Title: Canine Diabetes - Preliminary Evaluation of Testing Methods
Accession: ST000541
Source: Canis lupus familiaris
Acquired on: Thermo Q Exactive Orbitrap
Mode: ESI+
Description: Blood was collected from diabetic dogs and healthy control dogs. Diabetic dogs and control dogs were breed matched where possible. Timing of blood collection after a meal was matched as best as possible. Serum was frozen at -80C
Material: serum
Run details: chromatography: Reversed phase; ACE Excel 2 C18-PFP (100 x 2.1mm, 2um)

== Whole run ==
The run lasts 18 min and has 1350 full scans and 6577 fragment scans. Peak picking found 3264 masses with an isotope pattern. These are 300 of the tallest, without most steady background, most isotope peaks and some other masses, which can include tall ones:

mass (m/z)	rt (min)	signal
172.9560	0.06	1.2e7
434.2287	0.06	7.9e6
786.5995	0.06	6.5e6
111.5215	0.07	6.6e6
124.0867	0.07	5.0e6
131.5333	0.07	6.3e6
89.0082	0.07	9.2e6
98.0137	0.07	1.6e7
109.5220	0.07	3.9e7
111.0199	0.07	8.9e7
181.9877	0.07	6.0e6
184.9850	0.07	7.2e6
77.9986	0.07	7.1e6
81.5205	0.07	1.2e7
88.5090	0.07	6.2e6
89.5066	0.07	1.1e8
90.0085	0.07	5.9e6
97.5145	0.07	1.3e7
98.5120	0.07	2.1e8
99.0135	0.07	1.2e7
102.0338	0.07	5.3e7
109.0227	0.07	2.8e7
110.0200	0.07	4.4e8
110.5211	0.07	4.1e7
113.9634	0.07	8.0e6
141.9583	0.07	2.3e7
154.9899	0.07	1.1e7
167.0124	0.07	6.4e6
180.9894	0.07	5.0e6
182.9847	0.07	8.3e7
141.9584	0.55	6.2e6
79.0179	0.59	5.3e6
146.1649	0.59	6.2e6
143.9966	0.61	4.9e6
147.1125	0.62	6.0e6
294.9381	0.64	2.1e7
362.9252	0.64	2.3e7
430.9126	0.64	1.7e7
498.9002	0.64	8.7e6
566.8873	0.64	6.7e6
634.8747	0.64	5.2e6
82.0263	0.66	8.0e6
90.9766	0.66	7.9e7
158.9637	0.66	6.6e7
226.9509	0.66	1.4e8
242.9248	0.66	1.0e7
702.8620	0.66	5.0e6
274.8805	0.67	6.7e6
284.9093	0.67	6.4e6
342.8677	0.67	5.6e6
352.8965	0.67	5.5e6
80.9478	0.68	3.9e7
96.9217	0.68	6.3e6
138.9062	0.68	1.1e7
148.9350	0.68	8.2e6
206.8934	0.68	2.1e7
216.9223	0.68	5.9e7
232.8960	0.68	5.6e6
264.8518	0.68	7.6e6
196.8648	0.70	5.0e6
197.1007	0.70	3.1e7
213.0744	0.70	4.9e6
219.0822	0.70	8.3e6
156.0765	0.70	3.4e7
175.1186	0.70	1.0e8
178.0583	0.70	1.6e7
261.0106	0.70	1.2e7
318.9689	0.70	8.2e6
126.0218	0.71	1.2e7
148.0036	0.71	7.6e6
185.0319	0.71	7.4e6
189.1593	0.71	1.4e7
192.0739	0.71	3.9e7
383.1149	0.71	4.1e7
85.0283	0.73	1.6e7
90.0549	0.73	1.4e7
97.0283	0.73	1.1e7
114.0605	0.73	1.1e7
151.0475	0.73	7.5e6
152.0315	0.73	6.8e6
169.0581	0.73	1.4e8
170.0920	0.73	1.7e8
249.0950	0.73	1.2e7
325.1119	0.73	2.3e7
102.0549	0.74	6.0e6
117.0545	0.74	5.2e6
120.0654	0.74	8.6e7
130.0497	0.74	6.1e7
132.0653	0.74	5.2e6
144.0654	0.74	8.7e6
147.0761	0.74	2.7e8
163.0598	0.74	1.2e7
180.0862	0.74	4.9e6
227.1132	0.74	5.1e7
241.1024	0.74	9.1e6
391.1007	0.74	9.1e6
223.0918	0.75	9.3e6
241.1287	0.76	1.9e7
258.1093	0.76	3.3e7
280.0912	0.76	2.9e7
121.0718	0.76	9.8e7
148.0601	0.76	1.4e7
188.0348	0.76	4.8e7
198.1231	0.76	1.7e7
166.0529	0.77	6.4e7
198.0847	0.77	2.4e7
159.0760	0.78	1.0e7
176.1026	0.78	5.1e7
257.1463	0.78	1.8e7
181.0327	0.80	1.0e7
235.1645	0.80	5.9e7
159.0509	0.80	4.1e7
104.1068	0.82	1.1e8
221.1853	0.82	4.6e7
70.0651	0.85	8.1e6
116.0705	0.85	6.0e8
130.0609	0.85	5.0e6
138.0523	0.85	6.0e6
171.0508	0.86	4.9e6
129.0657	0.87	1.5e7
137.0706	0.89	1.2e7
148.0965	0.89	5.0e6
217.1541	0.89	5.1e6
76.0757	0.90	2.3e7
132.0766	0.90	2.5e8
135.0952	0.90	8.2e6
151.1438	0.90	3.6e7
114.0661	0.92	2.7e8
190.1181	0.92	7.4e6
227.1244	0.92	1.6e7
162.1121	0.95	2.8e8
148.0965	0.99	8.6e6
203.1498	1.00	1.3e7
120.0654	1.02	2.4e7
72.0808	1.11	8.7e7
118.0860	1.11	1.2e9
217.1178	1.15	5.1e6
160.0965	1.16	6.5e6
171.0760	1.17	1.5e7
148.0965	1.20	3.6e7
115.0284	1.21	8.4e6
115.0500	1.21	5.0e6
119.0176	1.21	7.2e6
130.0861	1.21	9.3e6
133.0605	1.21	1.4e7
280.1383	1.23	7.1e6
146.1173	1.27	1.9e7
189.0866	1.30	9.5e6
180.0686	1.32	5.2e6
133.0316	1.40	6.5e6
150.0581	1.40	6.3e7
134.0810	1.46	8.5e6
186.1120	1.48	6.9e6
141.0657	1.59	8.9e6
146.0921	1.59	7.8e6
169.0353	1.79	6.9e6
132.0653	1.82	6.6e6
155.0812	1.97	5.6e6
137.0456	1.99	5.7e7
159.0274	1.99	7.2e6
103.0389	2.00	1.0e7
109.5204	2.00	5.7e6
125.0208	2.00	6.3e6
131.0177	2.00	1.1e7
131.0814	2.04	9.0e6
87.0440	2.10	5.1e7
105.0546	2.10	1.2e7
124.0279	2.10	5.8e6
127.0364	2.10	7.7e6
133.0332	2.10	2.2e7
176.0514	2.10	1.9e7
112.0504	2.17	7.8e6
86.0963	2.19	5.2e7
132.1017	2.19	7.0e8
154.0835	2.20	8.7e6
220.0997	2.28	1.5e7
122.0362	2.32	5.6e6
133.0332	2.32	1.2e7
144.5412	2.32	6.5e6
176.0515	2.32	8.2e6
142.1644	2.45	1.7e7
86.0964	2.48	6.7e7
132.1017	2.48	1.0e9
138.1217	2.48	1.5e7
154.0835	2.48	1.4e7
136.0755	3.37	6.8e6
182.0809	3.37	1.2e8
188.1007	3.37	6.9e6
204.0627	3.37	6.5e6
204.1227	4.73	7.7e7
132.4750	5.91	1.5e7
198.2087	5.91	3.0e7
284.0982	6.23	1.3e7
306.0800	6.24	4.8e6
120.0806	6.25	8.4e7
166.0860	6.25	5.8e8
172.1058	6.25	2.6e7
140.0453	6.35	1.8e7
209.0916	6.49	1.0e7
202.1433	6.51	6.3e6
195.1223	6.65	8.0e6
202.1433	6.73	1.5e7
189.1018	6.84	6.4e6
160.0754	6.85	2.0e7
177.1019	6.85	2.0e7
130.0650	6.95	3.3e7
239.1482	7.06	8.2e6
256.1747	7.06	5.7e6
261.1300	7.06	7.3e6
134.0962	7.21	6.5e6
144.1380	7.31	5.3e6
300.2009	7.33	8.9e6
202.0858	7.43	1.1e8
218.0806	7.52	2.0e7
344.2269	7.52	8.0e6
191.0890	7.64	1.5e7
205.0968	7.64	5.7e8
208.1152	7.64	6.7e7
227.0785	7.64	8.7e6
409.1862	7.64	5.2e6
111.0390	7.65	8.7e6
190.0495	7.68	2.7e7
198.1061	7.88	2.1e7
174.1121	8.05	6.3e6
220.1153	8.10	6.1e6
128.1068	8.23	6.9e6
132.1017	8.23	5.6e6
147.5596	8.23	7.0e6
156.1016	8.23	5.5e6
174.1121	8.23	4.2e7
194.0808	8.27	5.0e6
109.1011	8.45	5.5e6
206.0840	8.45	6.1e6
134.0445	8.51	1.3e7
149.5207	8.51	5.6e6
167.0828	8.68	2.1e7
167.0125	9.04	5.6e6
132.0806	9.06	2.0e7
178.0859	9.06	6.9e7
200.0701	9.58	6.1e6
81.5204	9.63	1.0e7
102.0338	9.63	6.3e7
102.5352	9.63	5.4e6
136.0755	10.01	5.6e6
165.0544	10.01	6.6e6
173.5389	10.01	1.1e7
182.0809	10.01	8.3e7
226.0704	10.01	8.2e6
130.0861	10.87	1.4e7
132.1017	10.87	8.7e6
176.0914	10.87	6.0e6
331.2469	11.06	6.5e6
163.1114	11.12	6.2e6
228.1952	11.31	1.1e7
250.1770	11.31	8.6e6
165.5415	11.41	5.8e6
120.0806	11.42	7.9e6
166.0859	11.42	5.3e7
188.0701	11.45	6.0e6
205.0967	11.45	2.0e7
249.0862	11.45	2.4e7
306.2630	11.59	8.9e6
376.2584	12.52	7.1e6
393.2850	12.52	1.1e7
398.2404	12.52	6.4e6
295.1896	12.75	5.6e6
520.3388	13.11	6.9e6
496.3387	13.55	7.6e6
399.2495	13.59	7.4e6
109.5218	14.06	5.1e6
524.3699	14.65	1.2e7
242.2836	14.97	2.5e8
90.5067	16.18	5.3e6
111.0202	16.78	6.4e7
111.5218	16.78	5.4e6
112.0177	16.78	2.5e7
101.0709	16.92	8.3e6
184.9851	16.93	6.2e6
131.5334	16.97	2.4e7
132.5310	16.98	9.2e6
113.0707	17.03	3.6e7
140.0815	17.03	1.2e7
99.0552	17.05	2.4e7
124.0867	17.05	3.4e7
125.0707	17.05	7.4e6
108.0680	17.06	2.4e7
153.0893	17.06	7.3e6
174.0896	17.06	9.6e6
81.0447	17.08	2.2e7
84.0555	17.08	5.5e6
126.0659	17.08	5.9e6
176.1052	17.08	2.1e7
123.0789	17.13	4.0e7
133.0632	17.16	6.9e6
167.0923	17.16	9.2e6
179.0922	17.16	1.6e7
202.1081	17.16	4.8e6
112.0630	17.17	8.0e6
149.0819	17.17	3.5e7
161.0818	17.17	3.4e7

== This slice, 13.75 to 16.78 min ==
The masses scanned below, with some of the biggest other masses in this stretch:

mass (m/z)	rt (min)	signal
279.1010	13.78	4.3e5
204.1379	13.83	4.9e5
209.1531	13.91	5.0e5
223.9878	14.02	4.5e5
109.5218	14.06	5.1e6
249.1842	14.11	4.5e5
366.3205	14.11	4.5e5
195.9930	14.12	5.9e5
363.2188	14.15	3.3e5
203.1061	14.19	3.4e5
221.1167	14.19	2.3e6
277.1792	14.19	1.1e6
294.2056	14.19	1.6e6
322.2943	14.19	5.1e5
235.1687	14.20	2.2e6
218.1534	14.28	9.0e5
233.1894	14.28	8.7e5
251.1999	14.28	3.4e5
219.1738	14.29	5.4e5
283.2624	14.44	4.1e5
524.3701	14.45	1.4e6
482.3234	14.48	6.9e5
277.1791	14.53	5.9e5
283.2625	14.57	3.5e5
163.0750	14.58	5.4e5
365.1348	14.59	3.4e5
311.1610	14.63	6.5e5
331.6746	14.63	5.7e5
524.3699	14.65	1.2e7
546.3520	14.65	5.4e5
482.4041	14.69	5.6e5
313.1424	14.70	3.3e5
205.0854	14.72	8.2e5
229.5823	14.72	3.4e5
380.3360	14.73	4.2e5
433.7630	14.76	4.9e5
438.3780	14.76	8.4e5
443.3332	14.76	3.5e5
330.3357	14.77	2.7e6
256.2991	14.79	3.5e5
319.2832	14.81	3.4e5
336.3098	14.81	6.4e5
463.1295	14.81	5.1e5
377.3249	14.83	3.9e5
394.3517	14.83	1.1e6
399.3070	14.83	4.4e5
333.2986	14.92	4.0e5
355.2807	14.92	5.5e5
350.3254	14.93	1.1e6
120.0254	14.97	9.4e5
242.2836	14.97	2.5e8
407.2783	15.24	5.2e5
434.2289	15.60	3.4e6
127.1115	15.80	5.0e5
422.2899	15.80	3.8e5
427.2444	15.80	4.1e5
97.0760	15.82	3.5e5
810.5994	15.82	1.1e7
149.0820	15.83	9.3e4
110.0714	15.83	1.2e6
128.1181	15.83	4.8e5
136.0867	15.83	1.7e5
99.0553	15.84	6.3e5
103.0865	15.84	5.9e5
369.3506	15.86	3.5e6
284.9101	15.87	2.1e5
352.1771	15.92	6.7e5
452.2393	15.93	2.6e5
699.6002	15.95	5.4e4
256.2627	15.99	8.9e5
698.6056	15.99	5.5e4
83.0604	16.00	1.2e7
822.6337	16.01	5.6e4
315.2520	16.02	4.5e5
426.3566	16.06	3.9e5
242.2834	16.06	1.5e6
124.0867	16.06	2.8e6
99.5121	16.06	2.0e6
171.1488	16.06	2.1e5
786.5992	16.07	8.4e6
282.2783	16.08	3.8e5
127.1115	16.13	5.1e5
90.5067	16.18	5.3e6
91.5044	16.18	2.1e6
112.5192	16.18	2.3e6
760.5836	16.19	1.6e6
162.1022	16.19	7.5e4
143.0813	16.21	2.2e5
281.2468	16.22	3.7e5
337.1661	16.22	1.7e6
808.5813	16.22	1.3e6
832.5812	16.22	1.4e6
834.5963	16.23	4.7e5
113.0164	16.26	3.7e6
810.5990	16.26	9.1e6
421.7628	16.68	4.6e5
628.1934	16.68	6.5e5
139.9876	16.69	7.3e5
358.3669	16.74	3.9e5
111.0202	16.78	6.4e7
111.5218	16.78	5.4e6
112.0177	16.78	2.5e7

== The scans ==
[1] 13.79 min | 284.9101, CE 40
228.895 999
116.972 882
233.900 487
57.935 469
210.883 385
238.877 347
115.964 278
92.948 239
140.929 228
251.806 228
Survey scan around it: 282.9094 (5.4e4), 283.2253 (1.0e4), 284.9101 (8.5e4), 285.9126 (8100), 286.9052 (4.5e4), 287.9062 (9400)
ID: Likely inorganic or metal-containing ion.

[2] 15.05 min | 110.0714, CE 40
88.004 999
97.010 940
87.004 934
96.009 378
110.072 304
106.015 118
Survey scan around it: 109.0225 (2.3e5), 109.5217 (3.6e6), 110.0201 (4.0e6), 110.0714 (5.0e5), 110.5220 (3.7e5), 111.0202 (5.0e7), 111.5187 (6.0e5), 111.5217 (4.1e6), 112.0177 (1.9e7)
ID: Ion C5H8N3+, likely [M+H]+ of C5H7N3; structure open. Much of the strong signal is not assigned to this ion. The spectrum may be mixed.

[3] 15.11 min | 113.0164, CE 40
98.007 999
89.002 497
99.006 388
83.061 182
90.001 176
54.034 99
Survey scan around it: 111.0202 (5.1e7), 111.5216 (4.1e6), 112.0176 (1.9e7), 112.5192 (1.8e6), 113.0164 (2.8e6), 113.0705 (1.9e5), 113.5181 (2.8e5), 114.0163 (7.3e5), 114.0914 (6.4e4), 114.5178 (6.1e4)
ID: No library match. No confident formula.

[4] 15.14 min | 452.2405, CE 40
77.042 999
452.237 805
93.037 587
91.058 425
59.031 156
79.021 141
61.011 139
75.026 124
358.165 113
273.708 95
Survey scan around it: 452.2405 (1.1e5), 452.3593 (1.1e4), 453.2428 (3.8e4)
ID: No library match. Ranked ion formulas (unconfirmed): C28H35FNOS+ 0.32.

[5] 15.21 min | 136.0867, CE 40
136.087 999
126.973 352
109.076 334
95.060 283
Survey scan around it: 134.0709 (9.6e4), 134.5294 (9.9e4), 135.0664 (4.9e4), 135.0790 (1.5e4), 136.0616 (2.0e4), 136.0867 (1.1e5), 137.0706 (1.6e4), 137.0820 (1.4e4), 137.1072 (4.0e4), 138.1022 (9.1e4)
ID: The ion is C7H10N3+.
Fragment ions: 95.060 = C5H7N2+ | 109.076 = C6H9N2+ | 136.087 = C7H10N3+ precursor

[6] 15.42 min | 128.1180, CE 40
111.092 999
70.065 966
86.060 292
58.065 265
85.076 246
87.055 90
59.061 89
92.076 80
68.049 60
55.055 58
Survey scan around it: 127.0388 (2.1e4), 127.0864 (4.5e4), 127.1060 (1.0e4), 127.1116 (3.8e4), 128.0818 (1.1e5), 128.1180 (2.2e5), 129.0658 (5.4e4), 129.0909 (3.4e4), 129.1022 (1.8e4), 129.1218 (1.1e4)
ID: Ion C6H14N3+, likely [M+H]+ of C6H13N3; structure open.
Possible structures for C6H13N3 [M+H]+ (probability): 2-(2-methyl-4,5-dihydroimidazol-1-yl)ethanamine, CC1=NCCN1CCN, p=0.23 | (2-methyl-1,4,5,6-tetrahydropyrimidin-6-yl)methanamine, CC1=NCCC(CN)N1, p=0.06 | 2,6-dimethyl-1,4,5,6-tetrahydropyrimidin-4-amine, CC1=NC(N)CC(C)N1, p=0.04 | something else, p=0.67
Fragment ions: 55.055 = C4H7+ | 58.065 = C3H8N+ | 59.061 = C2H7N2+ | 68.049 = C4H6N+ | 70.065 = C4H8N+ | 85.076 = C4H9N2+ | 111.092 = C6H11N2+

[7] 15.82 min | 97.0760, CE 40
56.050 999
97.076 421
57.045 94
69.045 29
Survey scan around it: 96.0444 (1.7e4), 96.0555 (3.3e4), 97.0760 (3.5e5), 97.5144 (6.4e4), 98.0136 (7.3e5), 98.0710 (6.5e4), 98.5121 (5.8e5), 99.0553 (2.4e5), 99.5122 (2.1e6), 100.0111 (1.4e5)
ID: The ion is C5H9N2+. Class: Azoles.
Fragment ions: 56.050 = C3H6N+ | 57.045 = C2H5N2+ | 97.076 = C5H9N2+ precursor

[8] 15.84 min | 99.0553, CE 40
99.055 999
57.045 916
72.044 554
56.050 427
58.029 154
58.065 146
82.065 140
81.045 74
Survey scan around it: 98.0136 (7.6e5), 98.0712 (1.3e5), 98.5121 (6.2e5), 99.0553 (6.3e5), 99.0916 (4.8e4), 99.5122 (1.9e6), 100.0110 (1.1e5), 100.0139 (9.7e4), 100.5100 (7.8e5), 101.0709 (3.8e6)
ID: Best ion formula, uncertain: C4H7N2O+. The spectrum may be mixed.
Fragment ions: 56.050 = C3H6N+ | 57.045 = C2H5N2+ | 58.029 = C2H4NO+ | 72.044 = C3H6NO+ | 81.045 = C4H5N2+ | 99.055 = C4H7N2O+ precursor

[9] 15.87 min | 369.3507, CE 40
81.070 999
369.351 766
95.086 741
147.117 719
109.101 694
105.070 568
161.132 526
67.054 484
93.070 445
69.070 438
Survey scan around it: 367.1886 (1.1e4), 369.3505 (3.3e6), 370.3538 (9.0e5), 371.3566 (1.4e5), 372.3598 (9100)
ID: The ion is C27H45+. Class: Steroids and steroid derivatives.
Fragment ions: 67.054 = C5H7+ | 69.070 = C5H9+ | 81.070 = C6H9+ | 93.070 = C7H9+ | 95.086 = C7H11+ | 105.070 = C8H9+ | 109.101 = C8H13+ | 147.117 = C11H15+ | 161.132 = C12H17+ | 369.351 = C27H45+ precursor

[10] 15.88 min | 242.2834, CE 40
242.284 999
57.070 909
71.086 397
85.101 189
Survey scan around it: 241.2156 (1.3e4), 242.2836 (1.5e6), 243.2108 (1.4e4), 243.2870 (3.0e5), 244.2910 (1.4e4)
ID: The ion is C16H36N+. Class: Organonitrogen compounds.
Fragment ions: 57.070 = C4H9+ | 71.086 = C5H11+ | 85.101 = C6H13+ | 242.284 = C16H36N+ precursor

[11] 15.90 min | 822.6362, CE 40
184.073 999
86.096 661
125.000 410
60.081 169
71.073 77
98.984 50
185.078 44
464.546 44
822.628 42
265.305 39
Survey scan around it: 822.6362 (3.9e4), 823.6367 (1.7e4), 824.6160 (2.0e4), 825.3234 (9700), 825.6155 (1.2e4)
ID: Level 3: PC O-40:5 | C48H88NO7P | [M+H]+.
Fragment ions: 60.081 = C3H10N+ | 86.096 = C5H12N+ | 98.984 = H4O4P+ | 125.000 = C2H6O4P+ | 184.073 = C5H15NO4P+ | 822.628 = C48H89NO7P+ precursor

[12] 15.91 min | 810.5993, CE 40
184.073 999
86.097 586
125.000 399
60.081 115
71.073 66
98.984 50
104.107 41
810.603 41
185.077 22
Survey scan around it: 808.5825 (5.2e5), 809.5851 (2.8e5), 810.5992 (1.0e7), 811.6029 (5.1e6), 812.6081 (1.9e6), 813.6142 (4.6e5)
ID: PC 38:4, C46H84NO8P, [M+H]+; phosphatidylcholine by its class-specific fragments.
Fragment ions: 60.081 = C3H10N+ | 86.097 = C5H12N+ | 98.984 = H4O4P+ | 104.107 = C5H14NO+ | 125.000 = C2H6O4P+ | 184.073 = C5H15NO4P+ | 810.603 = C46H85NO8P+ precursor

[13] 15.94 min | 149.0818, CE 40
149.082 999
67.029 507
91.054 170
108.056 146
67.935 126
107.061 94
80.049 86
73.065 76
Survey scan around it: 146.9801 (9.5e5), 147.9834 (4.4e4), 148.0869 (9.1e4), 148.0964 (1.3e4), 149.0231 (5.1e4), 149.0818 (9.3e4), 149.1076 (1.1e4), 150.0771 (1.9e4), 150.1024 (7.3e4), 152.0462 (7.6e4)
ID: The ion is C7H9N4+.
Fragment ions: 67.029 = C3H3N2+ | 80.049 = C5H6N+ | 107.061 = C6H7N2+ | 108.056 = C5H6N3+ | 149.082 = C7H9N4+ precursor

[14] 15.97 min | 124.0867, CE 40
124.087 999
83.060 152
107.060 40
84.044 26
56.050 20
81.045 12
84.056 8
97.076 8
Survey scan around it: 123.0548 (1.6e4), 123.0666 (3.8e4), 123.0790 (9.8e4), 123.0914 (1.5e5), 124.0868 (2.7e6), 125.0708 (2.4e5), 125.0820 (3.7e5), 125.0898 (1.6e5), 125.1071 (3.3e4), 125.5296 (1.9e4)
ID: The ion is C6H10N3+.
Fragment ions: 56.050 = C3H6N+ | 81.045 = C4H5N2+ | 83.060 = C4H7N2+ | 84.056 = C3H6N3+ | 97.076 = C5H9N2+ | 107.060 = C6H7N2+ | 124.087 = C6H10N3+ precursor

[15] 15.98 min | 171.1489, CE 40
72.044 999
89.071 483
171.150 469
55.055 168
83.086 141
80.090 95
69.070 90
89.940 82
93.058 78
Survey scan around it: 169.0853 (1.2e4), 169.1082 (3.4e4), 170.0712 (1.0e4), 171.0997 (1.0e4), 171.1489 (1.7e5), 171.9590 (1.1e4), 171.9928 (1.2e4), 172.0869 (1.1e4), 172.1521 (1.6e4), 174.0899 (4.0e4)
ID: Ion C9H19N2O+, likely [M+H]+ of C9H18N2O; structure open.
Possible structures for C9H18N2O [M+H]+ (probability): 3-Cyclohexyl-1,1-dimethylurea, CN(C)C(=O)NC1CCCCC1, p=0.27 | something else, p=0.73
Fragment ions: 55.055 = C4H7+ | 69.070 = C5H9+ | 72.044 = C3H6NO+ | 83.086 = C6H11+ | 89.071 = C3H9N2O+ | 171.150 = C9H19N2O+ precursor

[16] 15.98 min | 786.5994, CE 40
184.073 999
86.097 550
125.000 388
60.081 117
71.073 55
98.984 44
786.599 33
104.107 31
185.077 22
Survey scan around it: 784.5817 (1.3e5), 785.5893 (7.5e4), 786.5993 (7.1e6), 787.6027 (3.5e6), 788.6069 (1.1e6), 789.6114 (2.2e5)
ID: phosphatidylcholine; PC 36:2; C44H84NO8P; [M+H]+. Sum composition; the individual chains are not resolved.
Fragment ions: 60.081 = C3H10N+ | 86.097 = C5H12N+ | 98.984 = H4O4P+ | 125.000 = C2H6O4P+ | 184.073 = C5H15NO4P+ | 786.599 = C44H85NO8P+ precursor

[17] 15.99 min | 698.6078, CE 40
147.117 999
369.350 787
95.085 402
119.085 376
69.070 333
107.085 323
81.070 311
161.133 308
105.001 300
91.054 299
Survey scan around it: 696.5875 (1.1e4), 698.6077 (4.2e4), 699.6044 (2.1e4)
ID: Ion C45H80NO4+, likely [M+NH4]+ of C45H76O4; structure open. Class: Steroids and steroid derivatives.
Fragment ions: 69.070 = C5H9+ | 81.070 = C6H9+ | 91.054 = C7H7+ | 95.085 = C7H11+ | 107.085 = C8H11+ | 119.085 = C9H11+ | 147.117 = C11H15+ | 161.133 = C12H17+ | 369.350 = C27H45+

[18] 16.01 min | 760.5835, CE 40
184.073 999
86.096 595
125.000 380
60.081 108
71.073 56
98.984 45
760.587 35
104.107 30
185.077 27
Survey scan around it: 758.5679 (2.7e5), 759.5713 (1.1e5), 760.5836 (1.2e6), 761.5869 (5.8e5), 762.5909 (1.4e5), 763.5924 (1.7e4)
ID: Lipid: PC 34:1 (C42H82NO8P, [M+H]+).
Fragment ions: 60.081 = C3H10N+ | 86.096 = C5H12N+ | 98.984 = H4O4P+ | 125.000 = C2H6O4P+ | 184.073 = C5H15NO4P+ | 760.587 = C42H83NO8P+ precursor

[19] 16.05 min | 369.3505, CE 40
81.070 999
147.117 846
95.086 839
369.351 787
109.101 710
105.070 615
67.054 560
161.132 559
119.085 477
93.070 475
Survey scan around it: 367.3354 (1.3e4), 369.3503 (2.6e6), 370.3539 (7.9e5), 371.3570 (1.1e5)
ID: The ion is C27H45+. Class: Steroids and steroid derivatives.
Fragment ions: 67.054 = C5H7+ | 81.070 = C6H9+ | 93.070 = C7H9+ | 95.086 = C7H11+ | 105.070 = C8H9+ | 109.101 = C8H13+ | 119.085 = C9H11+ | 147.117 = C11H15+ | 161.132 = C12H17+ | 369.351 = C27H45+ precursor

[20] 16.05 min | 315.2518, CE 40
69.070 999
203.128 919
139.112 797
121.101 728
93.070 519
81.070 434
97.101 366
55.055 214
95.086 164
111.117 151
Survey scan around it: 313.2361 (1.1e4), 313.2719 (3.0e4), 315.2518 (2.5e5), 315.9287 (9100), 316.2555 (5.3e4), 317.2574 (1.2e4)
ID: Level 2: Dibutyl sebacate | C18H34O4 | [M+H]+ | CCCCOC(=O)CCCCCCCCC(=O)OCCCC.
Fragment ions: 55.055 = C4H7+ | 69.070 = C5H9+ | 81.070 = C6H9+ | 93.070 = C7H9+ | 95.086 = C7H11+ | 97.101 = C7H13+ | 111.117 = C8H15+ | 121.101 = C9H13+ | 139.112 = C9H15O+ | 203.128 = C10H19O4+

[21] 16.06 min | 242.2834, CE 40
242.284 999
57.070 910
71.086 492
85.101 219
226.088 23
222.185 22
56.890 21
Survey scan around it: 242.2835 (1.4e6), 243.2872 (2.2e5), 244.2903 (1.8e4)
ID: The ion is C16H36N+.
Fragment ions: 57.070 = C4H9+ | 71.086 = C5H11+ | 85.101 = C6H13+ | 242.284 = C16H36N+ precursor

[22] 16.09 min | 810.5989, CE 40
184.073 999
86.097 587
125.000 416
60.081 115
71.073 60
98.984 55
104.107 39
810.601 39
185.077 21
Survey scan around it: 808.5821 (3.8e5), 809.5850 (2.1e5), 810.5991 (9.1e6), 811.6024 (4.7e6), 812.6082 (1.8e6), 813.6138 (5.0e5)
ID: phosphatidylcholine; PC 38:4; C46H84NO8P; [M+H]+.
Fragment ions: 60.081 = C3H10N+ | 86.097 = C5H12N+ | 98.984 = H4O4P+ | 125.000 = C2H6O4P+ | 184.073 = C5H15NO4P+ | 810.601 = C46H85NO8P+ precursor

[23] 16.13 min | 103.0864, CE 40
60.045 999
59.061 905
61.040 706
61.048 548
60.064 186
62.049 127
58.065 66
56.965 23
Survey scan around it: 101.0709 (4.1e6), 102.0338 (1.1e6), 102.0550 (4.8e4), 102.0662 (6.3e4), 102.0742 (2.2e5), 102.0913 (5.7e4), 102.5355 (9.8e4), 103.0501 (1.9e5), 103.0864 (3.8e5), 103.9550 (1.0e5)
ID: Ion C4H11N2O+, likely [M+H]+ of C4H10N2O; structure open.
Possible structures for C4H10N2O [M+H]+ (probability): 2,5-dimethyl-1,3,4-oxadiazolidine, CC1NNC(C)O1, p=0.08 | 3,5-dimethyl-1,2,4-oxadiazolidine, CC1NOC(C)N1, p=0.03 | something else, p=0.89
Fragment ions: 58.065 = C3H8N+ | 59.061 = C2H7N2+ | 60.045 = C2H6NO+

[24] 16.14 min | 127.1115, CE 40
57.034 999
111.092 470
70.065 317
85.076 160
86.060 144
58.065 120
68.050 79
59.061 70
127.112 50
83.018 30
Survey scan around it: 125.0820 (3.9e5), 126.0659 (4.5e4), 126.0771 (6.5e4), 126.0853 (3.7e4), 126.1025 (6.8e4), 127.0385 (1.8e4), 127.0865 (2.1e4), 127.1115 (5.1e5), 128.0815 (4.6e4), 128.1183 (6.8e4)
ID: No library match. No confident formula.

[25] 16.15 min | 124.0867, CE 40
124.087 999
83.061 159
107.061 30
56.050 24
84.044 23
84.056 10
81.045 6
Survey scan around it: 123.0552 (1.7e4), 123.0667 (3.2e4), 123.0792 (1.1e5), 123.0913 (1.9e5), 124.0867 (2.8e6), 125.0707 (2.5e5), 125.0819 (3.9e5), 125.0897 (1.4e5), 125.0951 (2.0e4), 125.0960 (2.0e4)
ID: The ion is C6H10N3+.
Fragment ions: 56.050 = C3H6N+ | 83.061 = C4H7N2+ | 84.056 = C3H6N3+ | 107.061 = C6H7N2+ | 124.087 = C6H10N3+ precursor

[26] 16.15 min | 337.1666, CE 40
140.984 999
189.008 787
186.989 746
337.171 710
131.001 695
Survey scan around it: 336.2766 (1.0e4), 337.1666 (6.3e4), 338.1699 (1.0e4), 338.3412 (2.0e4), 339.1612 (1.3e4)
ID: Probably not a sample metabolite as such: nickel adduct ion, NiC18H31O2+. This scan alone may not settle the call.

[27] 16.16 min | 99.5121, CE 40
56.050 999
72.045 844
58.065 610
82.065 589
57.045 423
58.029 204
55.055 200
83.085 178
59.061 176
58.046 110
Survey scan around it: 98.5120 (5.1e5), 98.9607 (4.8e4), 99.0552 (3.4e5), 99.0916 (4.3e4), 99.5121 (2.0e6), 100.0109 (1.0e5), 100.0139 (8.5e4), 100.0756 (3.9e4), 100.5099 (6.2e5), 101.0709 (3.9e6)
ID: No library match. No confident formula.

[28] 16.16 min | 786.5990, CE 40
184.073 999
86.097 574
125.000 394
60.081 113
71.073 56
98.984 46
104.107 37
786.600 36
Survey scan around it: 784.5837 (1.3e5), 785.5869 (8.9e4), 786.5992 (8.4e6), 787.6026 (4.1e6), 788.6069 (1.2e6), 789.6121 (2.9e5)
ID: phosphatidylcholine; PC 36:2; C44H84NO8P; [M+H]+.
Fragment ions: 60.081 = C3H10N+ | 86.097 = C5H12N+ | 98.984 = H4O4P+ | 125.000 = C2H6O4P+ | 184.073 = C5H15NO4P+ | 786.600 = C44H85NO8P+ precursor

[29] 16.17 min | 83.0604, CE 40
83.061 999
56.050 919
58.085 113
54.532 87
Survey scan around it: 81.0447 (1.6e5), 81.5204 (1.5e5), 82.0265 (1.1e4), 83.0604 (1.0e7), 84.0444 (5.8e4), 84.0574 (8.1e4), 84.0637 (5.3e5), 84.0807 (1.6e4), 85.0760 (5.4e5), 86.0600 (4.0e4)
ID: The ion is C4H7N2+. This scan alone may not settle the call.
Possible structures for C4H6N2 [M+H]+ (probability): Fomepizole, Cc1cn[nH]c1, p=0.19 | 1-Methylimidazole, Cn1ccnc1, p=0.05 | something else, p=0.76
Fragment ions: 56.050 = C3H6N+ | 83.061 = C4H7N2+ precursor

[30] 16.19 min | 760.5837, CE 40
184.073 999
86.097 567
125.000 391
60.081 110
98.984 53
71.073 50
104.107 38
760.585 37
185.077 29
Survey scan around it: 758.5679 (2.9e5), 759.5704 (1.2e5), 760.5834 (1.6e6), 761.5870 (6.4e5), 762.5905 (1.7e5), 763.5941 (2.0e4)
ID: Lipid: PC 34:1 (C42H82NO8P, [M+H]+).
Fragment ions: 60.081 = C3H10N+ | 86.097 = C5H12N+ | 98.984 = H4O4P+ | 125.000 = C2H6O4P+ | 184.073 = C5H15NO4P+ | 760.585 = C42H83NO8P+ precursor

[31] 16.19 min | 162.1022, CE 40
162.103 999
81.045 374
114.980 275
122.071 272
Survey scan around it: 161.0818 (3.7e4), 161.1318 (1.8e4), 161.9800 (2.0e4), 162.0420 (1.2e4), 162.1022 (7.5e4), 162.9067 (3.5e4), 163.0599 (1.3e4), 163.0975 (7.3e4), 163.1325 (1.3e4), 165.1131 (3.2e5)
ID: Ion C9H12N3+, likely [M+H]+ of C9H11N3; structure open.
Fragment ions: 81.045 = C4H5N2+ | 122.071 = C6H8N3+ | 162.103 = C9H12N3+ precursor

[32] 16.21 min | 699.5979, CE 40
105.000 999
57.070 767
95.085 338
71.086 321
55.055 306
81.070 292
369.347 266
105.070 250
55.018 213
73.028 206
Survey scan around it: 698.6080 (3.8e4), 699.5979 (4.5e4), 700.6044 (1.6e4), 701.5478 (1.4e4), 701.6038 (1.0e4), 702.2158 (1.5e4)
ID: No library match. No confident formula.

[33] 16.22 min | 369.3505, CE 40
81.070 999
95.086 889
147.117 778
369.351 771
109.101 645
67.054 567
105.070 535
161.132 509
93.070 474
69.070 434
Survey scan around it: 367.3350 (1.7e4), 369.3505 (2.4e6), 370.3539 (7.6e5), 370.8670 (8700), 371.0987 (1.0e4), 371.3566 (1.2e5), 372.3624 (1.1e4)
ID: The ion is C27H45+. Class: Steroids and steroid derivatives.
Fragment ions: 67.054 = C5H7+ | 69.070 = C5H9+ | 81.070 = C6H9+ | 93.070 = C7H9+ | 95.086 = C7H11+ | 105.070 = C8H9+ | 109.101 = C8H13+ | 147.117 = C11H15+ | 161.132 = C12H17+ | 369.351 = C27H45+ precursor

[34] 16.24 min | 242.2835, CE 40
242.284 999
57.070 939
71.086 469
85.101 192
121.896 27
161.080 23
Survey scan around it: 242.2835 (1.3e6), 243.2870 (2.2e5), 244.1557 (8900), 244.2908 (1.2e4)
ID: The ion is C16H36N+. Class: Organonitrogen compounds.
Fragment ions: 57.070 = C4H9+ | 71.086 = C5H11+ | 85.101 = C6H13+ | 242.284 = C16H36N+ precursor

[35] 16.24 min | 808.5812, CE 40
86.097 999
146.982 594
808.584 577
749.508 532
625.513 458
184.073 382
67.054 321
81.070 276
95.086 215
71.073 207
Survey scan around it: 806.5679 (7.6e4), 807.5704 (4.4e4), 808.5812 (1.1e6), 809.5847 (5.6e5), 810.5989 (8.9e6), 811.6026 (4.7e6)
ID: Ion C44H84NNaO8P+, likely [M+Na]+ of C44H84NO8P; structure open. Class: Glycerophospholipids.
Fragment ions: 67.054 = C5H7+ | 81.070 = C6H9+ | 86.097 = C5H12N+ | 95.086 = C7H11+ | 146.982 = C2H5NaO4P+ | 749.508 = C41H75NaO8P+ | 808.584 = C44H84NNaO8P+ precursor

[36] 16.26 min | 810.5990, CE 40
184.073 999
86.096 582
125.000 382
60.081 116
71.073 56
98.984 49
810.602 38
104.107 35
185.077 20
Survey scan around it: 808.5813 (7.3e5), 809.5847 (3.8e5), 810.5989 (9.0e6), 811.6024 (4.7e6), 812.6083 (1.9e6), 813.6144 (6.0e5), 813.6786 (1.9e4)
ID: phosphatidylcholine; PC 38:4; C46H84NO8P; [M+H]+.
Fragment ions: 60.081 = C3H10N+ | 86.096 = C5H12N+ | 98.984 = H4O4P+ | 125.000 = C2H6O4P+ | 184.073 = C5H15NO4P+ | 810.602 = C46H85NO8P+ precursor

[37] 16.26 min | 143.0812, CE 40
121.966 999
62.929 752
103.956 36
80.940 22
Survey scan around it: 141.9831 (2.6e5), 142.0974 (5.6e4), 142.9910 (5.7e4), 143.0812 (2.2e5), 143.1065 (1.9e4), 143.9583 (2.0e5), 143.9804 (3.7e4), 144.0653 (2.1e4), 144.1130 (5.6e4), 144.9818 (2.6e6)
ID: Best ion formula, uncertain: C6H11N2O2+. Much of the strong signal is not assigned to this ion.

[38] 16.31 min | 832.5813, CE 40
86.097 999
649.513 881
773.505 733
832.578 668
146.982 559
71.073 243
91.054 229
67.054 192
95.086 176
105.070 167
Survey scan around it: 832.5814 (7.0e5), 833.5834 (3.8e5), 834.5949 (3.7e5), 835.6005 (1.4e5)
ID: Ion C46H84NNaO8P+, likely [M+Na]+ of C46H84NO8P; structure open. Class: Glycerophospholipids.
Fragment ions: 67.054 = C5H7+ | 86.097 = C5H12N+ | 91.054 = C7H7+ | 95.086 = C7H11+ | 105.070 = C8H9+ | 146.982 = C2H5NaO4P+ | 832.578 = C46H84NNaO8P+ precursor

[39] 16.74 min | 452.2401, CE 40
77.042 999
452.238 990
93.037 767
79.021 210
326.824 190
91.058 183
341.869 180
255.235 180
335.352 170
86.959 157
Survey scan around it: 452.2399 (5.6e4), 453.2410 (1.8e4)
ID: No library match. Ranked ion formulas (unconfirmed): C28H35FNOS+ 0.25.

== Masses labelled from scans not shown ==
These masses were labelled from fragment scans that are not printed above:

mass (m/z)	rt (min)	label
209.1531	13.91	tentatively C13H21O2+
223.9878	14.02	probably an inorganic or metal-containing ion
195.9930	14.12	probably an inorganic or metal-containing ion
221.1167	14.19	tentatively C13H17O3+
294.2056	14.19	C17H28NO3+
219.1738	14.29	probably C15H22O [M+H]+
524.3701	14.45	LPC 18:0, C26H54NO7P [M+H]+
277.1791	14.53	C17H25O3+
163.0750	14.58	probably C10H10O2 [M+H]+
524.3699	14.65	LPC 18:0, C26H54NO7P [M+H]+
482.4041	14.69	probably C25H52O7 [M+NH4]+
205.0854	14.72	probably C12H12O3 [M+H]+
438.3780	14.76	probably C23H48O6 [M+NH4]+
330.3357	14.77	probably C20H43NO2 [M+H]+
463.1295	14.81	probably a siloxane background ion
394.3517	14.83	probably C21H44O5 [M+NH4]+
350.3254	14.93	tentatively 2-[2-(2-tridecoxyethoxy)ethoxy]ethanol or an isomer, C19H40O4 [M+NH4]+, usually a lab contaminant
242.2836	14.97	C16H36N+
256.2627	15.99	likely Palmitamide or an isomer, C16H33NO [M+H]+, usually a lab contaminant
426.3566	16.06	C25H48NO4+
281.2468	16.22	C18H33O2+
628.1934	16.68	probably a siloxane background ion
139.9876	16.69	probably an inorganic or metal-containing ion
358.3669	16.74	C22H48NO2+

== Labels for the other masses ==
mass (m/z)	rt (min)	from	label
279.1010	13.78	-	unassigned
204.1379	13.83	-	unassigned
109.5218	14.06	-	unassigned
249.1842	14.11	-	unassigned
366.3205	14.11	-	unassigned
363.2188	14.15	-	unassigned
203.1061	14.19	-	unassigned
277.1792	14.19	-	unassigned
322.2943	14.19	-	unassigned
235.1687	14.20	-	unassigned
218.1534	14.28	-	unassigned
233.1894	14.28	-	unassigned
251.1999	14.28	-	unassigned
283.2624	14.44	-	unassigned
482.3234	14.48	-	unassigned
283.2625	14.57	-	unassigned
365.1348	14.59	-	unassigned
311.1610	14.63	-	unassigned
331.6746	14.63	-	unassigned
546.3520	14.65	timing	probably [M+Na]+ of the molecule that gives 524.3699 (LPC 18:0)
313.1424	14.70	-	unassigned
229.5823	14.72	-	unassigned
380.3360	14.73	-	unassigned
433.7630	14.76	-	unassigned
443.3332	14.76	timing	probably [M+Na]+ of the molecule that gives 438.3780 (C23H48O6)
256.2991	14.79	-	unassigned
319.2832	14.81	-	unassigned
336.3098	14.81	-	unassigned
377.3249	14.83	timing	probably [M+H]+ of the molecule that gives 394.3517 (C21H44O5)
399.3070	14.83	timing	probably [M+Na]+ of the molecule that gives 394.3517 (C21H44O5)
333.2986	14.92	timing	probably [M+H]+ of the molecule that gives 350.3254 (tentatively 2-[2-(2-tridecoxyethoxy)ethoxy]ethanol or an isomer), usually a lab contaminant
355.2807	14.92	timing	probably [M+Na]+ of the molecule that gives 350.3254 (tentatively 2-[2-(2-tridecoxyethoxy)ethoxy]ethanol or an isomer), usually a lab contaminant
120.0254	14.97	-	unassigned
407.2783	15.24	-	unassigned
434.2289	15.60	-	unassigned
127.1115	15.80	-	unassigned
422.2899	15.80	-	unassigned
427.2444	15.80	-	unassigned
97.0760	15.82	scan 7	C5H9N2+
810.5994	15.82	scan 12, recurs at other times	PC 38:4, C46H84NO8P [M+H]+ (perhaps background, or a peak's tail)
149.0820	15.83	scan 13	C7H9N4+
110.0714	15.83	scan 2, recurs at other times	probably C5H7N3 [M+H]+ (the spectrum may be mixed) (perhaps background, or a peak's tail)
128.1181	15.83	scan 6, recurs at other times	probably C6H13N3 [M+H]+ (perhaps background, or a peak's tail)
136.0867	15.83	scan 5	C7H10N3+
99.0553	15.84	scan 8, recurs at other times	tentatively C4H7N2O+ (the spectrum may be mixed) (perhaps background, or a peak's tail)
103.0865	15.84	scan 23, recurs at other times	probably C4H10N2O [M+H]+ (perhaps background, or a peak's tail)
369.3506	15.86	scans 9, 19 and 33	C27H45+
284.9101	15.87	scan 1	probably an inorganic or metal-containing ion
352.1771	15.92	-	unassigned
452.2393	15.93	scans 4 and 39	unassigned
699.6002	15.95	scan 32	unassigned
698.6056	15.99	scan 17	probably C45H76O4 [M+NH4]+
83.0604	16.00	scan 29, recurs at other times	probably C4H7N2+ (perhaps background, or a peak's tail)
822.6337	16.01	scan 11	PC O-40:5, C48H88NO7P [M+H]+
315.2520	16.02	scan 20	putatively Dibutyl sebacate, C18H34O4 [M+H]+, usually a lab contaminant
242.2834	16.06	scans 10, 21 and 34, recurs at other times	C16H36N+ (perhaps background, or a peak's tail)
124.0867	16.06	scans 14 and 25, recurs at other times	C6H10N3+ (perhaps background, or a peak's tail)
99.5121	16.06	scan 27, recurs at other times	unassigned (perhaps background, or a peak's tail)
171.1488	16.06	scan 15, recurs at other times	probably C9H18N2O [M+H]+ (perhaps background, or a peak's tail)
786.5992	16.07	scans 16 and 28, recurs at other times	PC 36:2, C44H84NO8P [M+H]+ (perhaps background, or a peak's tail)
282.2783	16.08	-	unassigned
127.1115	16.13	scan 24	unassigned
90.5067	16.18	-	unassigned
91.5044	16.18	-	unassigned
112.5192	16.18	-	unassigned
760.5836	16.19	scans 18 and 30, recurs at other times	PC 34:1, C42H82NO8P [M+H]+ (perhaps background, or a peak's tail)
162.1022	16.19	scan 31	probably C9H11N3 [M+H]+
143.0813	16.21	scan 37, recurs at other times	tentatively C6H11N2O2+ (the spectrum may be mixed) (perhaps background, or a peak's tail)
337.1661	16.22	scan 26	probably a nickel adduct ion
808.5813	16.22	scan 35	probably C44H84NO8P [M+Na]+
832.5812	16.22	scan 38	probably C46H84NO8P [M+Na]+
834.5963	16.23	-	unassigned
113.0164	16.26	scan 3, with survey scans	probably an isotope peak of 111.0202
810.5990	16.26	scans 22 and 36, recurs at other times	PC 38:4, C46H84NO8P [M+H]+ (perhaps background, or a peak's tail)
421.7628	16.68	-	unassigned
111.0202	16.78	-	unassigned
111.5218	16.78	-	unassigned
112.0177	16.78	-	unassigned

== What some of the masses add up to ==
- At 14.65 min, 2 masses probably come from one molecule, LPC 18:0 (C26H54NO7P): 524.3699 [M+H]+ and 546.3520 [M+Na]+.
- At 14.76 min, 2 masses probably come from one molecule, C23H48O6: 438.3780 [M+NH4]+ and 443.3332 [M+Na]+.
- At 14.83 min, 3 masses probably come from one molecule, C21H44O5: 394.3517 [M+NH4]+, 377.3249 [M+H]+ and 399.3070 [M+Na]+.
- At 14.93 min, 3 masses probably come from one molecule, tentatively 2-[2-(2-tridecoxyethoxy)ethoxy]ethanol or an isomer (C19H40O4), usually a lab contaminant: 350.3254 [M+NH4]+, 333.2986 [M+H]+ and 355.2807 [M+Na]+.